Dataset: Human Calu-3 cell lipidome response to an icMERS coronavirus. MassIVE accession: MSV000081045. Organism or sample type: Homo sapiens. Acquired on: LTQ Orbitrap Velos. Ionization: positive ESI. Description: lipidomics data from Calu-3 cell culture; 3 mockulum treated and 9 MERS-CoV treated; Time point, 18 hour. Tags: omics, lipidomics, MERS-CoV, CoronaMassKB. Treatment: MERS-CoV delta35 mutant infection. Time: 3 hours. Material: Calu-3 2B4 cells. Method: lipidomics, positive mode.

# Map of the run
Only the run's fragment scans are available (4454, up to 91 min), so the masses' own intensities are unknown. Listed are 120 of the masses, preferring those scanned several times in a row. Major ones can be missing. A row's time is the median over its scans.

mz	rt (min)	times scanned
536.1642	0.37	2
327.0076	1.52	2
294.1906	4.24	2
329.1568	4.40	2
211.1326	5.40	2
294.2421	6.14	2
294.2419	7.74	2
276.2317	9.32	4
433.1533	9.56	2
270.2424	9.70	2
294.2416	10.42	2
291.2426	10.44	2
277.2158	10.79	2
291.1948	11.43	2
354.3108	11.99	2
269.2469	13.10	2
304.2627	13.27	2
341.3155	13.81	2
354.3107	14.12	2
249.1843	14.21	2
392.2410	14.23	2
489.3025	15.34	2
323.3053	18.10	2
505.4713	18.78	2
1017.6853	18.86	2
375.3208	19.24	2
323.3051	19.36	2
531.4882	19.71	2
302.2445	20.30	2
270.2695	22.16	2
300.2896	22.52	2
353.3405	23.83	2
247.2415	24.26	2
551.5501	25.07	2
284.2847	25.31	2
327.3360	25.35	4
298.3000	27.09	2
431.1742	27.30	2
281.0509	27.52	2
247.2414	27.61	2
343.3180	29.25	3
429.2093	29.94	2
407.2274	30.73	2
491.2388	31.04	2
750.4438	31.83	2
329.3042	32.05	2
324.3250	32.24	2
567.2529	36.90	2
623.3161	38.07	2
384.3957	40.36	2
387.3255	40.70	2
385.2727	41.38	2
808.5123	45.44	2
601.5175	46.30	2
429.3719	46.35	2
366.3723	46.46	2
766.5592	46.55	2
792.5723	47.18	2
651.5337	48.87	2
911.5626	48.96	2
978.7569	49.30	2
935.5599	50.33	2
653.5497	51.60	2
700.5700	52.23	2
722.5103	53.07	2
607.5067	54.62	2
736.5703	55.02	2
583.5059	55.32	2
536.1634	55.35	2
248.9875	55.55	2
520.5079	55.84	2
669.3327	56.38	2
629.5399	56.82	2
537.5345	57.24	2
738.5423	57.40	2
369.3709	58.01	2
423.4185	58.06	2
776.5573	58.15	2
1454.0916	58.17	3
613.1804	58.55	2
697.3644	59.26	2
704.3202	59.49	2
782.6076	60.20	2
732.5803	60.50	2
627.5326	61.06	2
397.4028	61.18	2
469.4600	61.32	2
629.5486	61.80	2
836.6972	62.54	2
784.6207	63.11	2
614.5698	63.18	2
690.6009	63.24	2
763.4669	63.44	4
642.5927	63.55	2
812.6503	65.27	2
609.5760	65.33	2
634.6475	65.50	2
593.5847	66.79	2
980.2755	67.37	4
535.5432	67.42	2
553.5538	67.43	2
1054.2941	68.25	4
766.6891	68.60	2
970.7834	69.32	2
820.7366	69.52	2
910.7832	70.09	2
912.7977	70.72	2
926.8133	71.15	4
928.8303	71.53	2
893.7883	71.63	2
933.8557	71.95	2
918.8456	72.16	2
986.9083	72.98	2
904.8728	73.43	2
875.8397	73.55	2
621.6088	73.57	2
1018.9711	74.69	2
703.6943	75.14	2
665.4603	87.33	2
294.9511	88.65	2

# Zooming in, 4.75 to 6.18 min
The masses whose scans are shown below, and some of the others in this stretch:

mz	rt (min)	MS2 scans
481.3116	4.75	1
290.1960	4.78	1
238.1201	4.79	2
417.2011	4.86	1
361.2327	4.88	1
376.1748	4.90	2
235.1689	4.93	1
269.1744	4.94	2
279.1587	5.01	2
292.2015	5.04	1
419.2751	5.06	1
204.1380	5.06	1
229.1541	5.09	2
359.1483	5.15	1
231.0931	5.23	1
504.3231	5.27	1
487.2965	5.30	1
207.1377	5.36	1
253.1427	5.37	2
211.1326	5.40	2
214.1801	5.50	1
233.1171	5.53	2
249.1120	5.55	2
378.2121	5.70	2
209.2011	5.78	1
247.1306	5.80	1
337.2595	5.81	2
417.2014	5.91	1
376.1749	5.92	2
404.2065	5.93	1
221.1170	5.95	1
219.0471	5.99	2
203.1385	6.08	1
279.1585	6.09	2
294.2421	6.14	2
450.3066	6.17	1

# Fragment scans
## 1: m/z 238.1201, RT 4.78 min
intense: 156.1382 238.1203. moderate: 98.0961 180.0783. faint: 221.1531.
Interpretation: Ion formula probably C11H21KNO2+. This ion alone may not settle the call. Confidence 0.88.
Peaks:
  238.1203 C11H21KNO2+ (precursor)
  180.0783 C8H15KNO+
  156.1382 C9H18NO+
  98.0961 C6H12N+

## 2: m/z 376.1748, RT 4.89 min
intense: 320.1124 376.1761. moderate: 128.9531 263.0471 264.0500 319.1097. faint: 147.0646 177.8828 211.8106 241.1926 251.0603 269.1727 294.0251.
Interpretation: Ion formula probably C20H26NO6+. A better scan would help confirm this. Confidence 0.80.
Peaks:
  376.1761 C20H26NO6+ (precursor)
  320.1124 C16H18NO6+
  264.0500 C12H10NO6+
  147.0646 C6H11O4+

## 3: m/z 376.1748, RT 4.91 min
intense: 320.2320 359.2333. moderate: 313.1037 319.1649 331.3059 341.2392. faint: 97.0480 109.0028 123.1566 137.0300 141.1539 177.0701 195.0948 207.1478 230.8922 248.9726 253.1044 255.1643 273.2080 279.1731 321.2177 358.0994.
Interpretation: Ion formula probably C20H26NO6+. A better scan would help confirm this. Much of the strong signal is not assigned to this ion.

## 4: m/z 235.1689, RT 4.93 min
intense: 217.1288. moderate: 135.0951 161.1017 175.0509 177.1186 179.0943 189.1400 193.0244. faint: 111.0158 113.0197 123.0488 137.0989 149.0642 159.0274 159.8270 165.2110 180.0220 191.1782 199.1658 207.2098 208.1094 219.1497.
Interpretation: Ion formula probably C15H23O2+. A better scan would help confirm this. Much of the strong signal is not assigned to this ion.

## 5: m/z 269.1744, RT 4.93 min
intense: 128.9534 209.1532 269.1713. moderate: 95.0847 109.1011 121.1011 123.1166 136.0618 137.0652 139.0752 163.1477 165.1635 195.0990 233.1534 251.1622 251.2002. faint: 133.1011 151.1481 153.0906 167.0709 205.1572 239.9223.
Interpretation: Mass differences fit 2 H2O to 233.1534, C2H4O2 to 209.1532, C6H10O4 to 123.1166. Small ions: 165.1635 C12H21+, 163.1477 C12H19+, 151.1481 C11H19+, 133.1011 C10H13+, 123.1166 C9H15+, 121.1011 C9H13+, 109.1011 C8H13+.

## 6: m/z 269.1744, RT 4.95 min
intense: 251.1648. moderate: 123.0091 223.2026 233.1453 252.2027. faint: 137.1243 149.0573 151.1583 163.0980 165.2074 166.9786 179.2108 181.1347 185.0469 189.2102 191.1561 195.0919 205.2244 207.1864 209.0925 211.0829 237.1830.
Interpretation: Ion formula probably C15H25O4+. Confidence 0.57.
Peaks:
  251.1648 C15H23O3+

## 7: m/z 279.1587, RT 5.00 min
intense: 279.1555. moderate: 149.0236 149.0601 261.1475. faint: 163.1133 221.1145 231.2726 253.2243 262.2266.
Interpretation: C16H23O4+; most likely C16H22O4 as [M+H]+. No structure assigned. Confidence 0.70. Likely class: Benzene and substituted derivatives.
Peaks:
  279.1555 C16H23O4+ (precursor)
  261.1475 C16H21O3+
  149.0601 C9H9O2+
  149.0236 C8H5O3+
Ranked candidates for C16H22O4 [M+H]+:
  Octyl hydrogen phthalate, CCCCCCCCOC(=O)c1ccccc1C(=O)O 0.12
  Diisobutyl phthalate, CC(C)COC(=O)c1ccccc1C(=O)OCC(C)C 0.04
  not listed 0.84

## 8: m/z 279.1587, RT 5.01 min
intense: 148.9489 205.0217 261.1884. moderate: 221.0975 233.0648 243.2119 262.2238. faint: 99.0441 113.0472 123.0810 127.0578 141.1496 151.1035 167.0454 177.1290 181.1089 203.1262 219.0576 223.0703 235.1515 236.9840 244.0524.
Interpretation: Composition C16H23O4+; not identified further. A better scan would help confirm this. Much of the strong signal is not assigned to this ion.

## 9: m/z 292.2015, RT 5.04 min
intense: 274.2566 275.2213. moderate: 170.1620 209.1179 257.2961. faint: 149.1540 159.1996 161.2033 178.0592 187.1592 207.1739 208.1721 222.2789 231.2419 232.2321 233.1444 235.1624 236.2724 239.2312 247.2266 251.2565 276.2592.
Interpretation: Composition C16H26N3O2+; not identified further. A better scan would help confirm this.

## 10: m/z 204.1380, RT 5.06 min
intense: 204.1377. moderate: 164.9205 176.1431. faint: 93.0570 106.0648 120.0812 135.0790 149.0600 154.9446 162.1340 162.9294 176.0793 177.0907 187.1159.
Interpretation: Ion formula probably C13H18NO+. Confidence 0.77.
Peaks:
  204.1377 C13H18NO+ (precursor)
  176.1431 C12H18N+
  120.0812 C8H10N+
  106.0648 C7H8N+
  93.0570 C6H7N+•

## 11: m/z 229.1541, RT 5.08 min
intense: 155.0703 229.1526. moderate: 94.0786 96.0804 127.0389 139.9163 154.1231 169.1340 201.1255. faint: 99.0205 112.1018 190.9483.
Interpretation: Composition C11H21N2O3+; not identified further. A better scan would help confirm this. Confidence 0.91.
Peaks:
  229.1526 C11H21N2O3+ (precursor)
  169.1340 C9H17N2O+
  155.0703 C8H11O3+
  154.1231 C9H16NO+
  127.0389 C6H7O3+
  96.0804 C6H10N+

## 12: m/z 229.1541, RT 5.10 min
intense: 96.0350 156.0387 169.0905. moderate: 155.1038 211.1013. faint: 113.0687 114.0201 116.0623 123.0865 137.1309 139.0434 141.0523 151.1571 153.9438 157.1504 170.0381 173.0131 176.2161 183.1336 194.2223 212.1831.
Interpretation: Composition C11H21N2O3+; not identified further. A better scan would help confirm this. Much of the strong signal is not assigned to this ion.

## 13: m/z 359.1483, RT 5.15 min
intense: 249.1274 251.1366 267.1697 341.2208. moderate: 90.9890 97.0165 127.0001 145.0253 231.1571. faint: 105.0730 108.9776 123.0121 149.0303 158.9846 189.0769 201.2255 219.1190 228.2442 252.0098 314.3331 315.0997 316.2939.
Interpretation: Composition C20H23O6+; not identified further. A better scan would help confirm this. Much of the strong signal is not assigned to this ion.

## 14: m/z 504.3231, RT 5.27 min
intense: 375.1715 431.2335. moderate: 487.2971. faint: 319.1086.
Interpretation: Ion formula probably C29H47NO4P+. Confidence 0.59.
Peaks:
  487.2971 C29H44O4P+
  431.2335 C25H36O4P+
  375.1715 C21H28O4P+
  319.1086 C17H20O4P+
Ranked candidates for C29H43O4P [M+NH4]+:
  CC(C)(C)c1cc2c(c(C(C)(C)C)c1)OP(=O)(O)Oc1c(cc(C(C)(C)C)cc1C(C)(C)C)C2 0.47
  not listed 0.53

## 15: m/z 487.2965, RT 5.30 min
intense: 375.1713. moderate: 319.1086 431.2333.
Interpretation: [M+H]+ of C29H43O4P; best candidate, uncertain: CC(C)(C)c1cc2c(c(C(C)(C)C)c1)OP(=O)(O)Oc1c(cc(C(C)(C)C)cc1C(C)(C)C)C2. Confidence 0.53. Likely class: Organic phosphoric acids and derivatives.
Peaks:
  431.2333 C25H36O4P+
  375.1713 C21H28O4P+
  319.1086 C17H20O4P+
Ranked candidates for C29H43O4P [M+H]+:
  CC(C)(C)c1cc2c(c(C(C)(C)C)c1)OP(=O)(O)Oc1c(cc(C(C)(C)C)cc1C(C)(C)C)C2 0.53
  CC(C)(C)c1ccc2c(C(C)(C)C)c1Cc1c(C(C)(C)C)ccc(c1C(C)(C)C)OP(=O)(O)O2 0.04
  COP1(=O)Oc2c(cc(C(C)(C)C)cc2C(C)(C)C)-c2cc(C(C)(C)C)cc(C(C)(C)C)c2O1 0.04
  CC(C)(C)c1cc2c(c(C(C)(C)C)c1)Cc1c(cc(C(C)(C)C)cc1C(C)(C)C)OP(=O)(O)O2 0.04
  not listed 0.35

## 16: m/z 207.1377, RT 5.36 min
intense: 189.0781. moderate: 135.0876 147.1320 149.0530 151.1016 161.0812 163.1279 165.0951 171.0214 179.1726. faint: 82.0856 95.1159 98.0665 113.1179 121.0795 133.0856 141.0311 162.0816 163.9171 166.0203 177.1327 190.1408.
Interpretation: Composition C13H19O2+; not identified further. A better scan would help confirm this. Much of the strong signal is not assigned to this ion.

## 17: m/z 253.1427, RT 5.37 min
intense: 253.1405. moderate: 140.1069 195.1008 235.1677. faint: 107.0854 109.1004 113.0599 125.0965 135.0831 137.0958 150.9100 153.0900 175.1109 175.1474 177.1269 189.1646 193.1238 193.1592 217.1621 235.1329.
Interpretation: Mass differences fit H2O to 235.1329, C6H10O4 to 107.0854. Small ions: 137.0958 C9H13O+, 125.0965 C8H13O+, 113.0599 C6H9O2+, 107.0854 C8H11+.

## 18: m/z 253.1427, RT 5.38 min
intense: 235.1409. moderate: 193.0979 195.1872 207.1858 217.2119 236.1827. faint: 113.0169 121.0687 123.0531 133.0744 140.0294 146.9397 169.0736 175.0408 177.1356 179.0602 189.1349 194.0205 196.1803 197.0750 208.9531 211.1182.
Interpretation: Composition C14H21O4+; not identified further. A better scan would help confirm this. Much of the strong signal is not assigned to this ion.

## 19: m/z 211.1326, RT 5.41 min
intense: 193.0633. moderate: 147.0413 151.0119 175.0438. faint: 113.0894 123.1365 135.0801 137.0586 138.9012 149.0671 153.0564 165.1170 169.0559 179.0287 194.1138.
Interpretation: Composition C12H19O3+; not identified further. A better scan would help confirm this. Much of the strong signal is not assigned to this ion.

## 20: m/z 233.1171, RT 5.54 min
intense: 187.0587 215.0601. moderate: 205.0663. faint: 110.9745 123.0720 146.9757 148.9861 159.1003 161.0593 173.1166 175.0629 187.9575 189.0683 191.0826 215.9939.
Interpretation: Composition C14H17O3+; not identified further. A better scan would help confirm this. Much of the strong signal is not assigned to this ion.

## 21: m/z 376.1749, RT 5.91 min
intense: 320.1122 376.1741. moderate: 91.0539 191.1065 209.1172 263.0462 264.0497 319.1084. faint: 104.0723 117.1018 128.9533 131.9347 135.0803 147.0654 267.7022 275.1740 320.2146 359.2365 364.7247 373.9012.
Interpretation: Ion formula probably C20H26NO6+. A better scan would help confirm this. Confidence 0.80.
Peaks:
  376.1741 C20H26NO6+ (precursor)
  320.1122 C16H18NO6+
  264.0497 C12H10NO6+
  209.1172 C12H17O3+
  191.1065 C12H15O2+
  147.0654 C6H11O4+
  135.0803 C9H11O+
  91.0539 C7H7+

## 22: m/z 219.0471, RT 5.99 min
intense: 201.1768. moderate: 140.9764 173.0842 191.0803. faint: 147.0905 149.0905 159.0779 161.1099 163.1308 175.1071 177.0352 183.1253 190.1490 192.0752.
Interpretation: Composition C12H11O2S+; not identified further. A better scan would help confirm this. Much of the strong signal is not assigned to this ion.

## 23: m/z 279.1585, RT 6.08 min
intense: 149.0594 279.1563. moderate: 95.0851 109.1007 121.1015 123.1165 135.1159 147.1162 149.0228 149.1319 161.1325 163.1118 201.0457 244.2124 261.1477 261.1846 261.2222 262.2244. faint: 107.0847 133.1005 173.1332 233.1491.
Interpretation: C16H23O4+; most likely C16H22O4 as [M+H]+. No structure assigned. Confidence 0.82.
Peaks:
  279.1563 C16H23O4+ (precursor)
  261.1477 C16H21O3+
  173.1332 C13H17+
  163.1118 C11H15O+
  161.1325 C12H17+
  149.1319 C11H17+
  149.0594 C9H9O2+
  149.0228 C8H5O3+
  147.1162 C11H15+
  135.1159 C10H15+
  133.1005 C10H13+
  123.1165 C9H15+
  121.1015 C9H13+
  109.1007 C8H13+
  107.0847 C8H11+
  95.0851 C7H11+
Ranked candidates for C16H22O4 [M+H]+:
  CCCCCCC(=O)OC(Cc1ccccc1)C(=O)O (in silico) 0.07
  Dibutyl phthalate, CCCCOC(=O)c1ccccc1C(=O)OCCCC 0.03
  not listed 0.90

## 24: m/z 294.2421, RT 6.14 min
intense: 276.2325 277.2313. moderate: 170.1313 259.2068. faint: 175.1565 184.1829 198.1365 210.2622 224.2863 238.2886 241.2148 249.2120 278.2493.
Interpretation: Composition C18H32NO2+; not identified further. A better scan would help confirm this. Much of the strong signal is not assigned to this ion.

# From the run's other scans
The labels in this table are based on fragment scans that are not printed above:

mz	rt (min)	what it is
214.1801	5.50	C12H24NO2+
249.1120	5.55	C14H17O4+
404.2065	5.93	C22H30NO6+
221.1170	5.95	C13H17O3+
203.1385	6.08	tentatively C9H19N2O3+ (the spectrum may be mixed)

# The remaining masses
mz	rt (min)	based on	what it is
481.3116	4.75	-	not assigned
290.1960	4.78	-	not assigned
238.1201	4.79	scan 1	tentatively C11H21KNO2+
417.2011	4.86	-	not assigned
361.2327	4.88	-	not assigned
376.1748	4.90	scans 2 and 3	tentatively C20H26NO6+
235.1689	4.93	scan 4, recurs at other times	tentatively C15H23O2+ (the spectrum may be mixed) (perhaps background, or a peak's tail)
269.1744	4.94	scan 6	tentatively C15H25O4+
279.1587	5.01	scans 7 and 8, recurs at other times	probably C16H22O4 [M+H]+ (perhaps background, or a peak's tail)
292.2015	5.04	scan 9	probably C16H26N3O2+
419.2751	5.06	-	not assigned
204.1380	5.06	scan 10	tentatively C13H18NO+
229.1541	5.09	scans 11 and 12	probably C11H21N2O3+
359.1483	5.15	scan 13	probably C20H23O6+ (the spectrum may be mixed)
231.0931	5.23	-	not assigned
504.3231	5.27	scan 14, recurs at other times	tentatively C29H47NO4P+ (perhaps background, or a peak's tail)
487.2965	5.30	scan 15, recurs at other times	tentatively CC(C)(C)c1cc2c(c(C(C)(C)C)c1)OP(=O)(O)Oc1c(cc(C(C)(C)C)cc1C(C)(C)C)C2, C29H43O4P [M+H]+, usually a lab contaminant (perhaps background, or a peak's tail)
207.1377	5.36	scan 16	probably C13H19O2+ (the spectrum may be mixed)
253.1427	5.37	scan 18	probably C14H21O4+ (the spectrum may be mixed)
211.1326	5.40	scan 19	probably C12H19O3+ (the spectrum may be mixed)
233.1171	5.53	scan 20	probably C14H17O3+ (the spectrum may be mixed)
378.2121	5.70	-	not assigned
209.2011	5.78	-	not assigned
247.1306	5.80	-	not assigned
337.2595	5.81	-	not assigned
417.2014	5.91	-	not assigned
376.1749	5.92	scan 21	tentatively C20H26NO6+
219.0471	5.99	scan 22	probably C12H11O2S+ (the spectrum may be mixed)
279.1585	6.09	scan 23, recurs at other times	probably C16H22O4 [M+H]+ (perhaps background, or a peak's tail)
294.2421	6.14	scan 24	probably C18H32NO2+ (the spectrum may be mixed)
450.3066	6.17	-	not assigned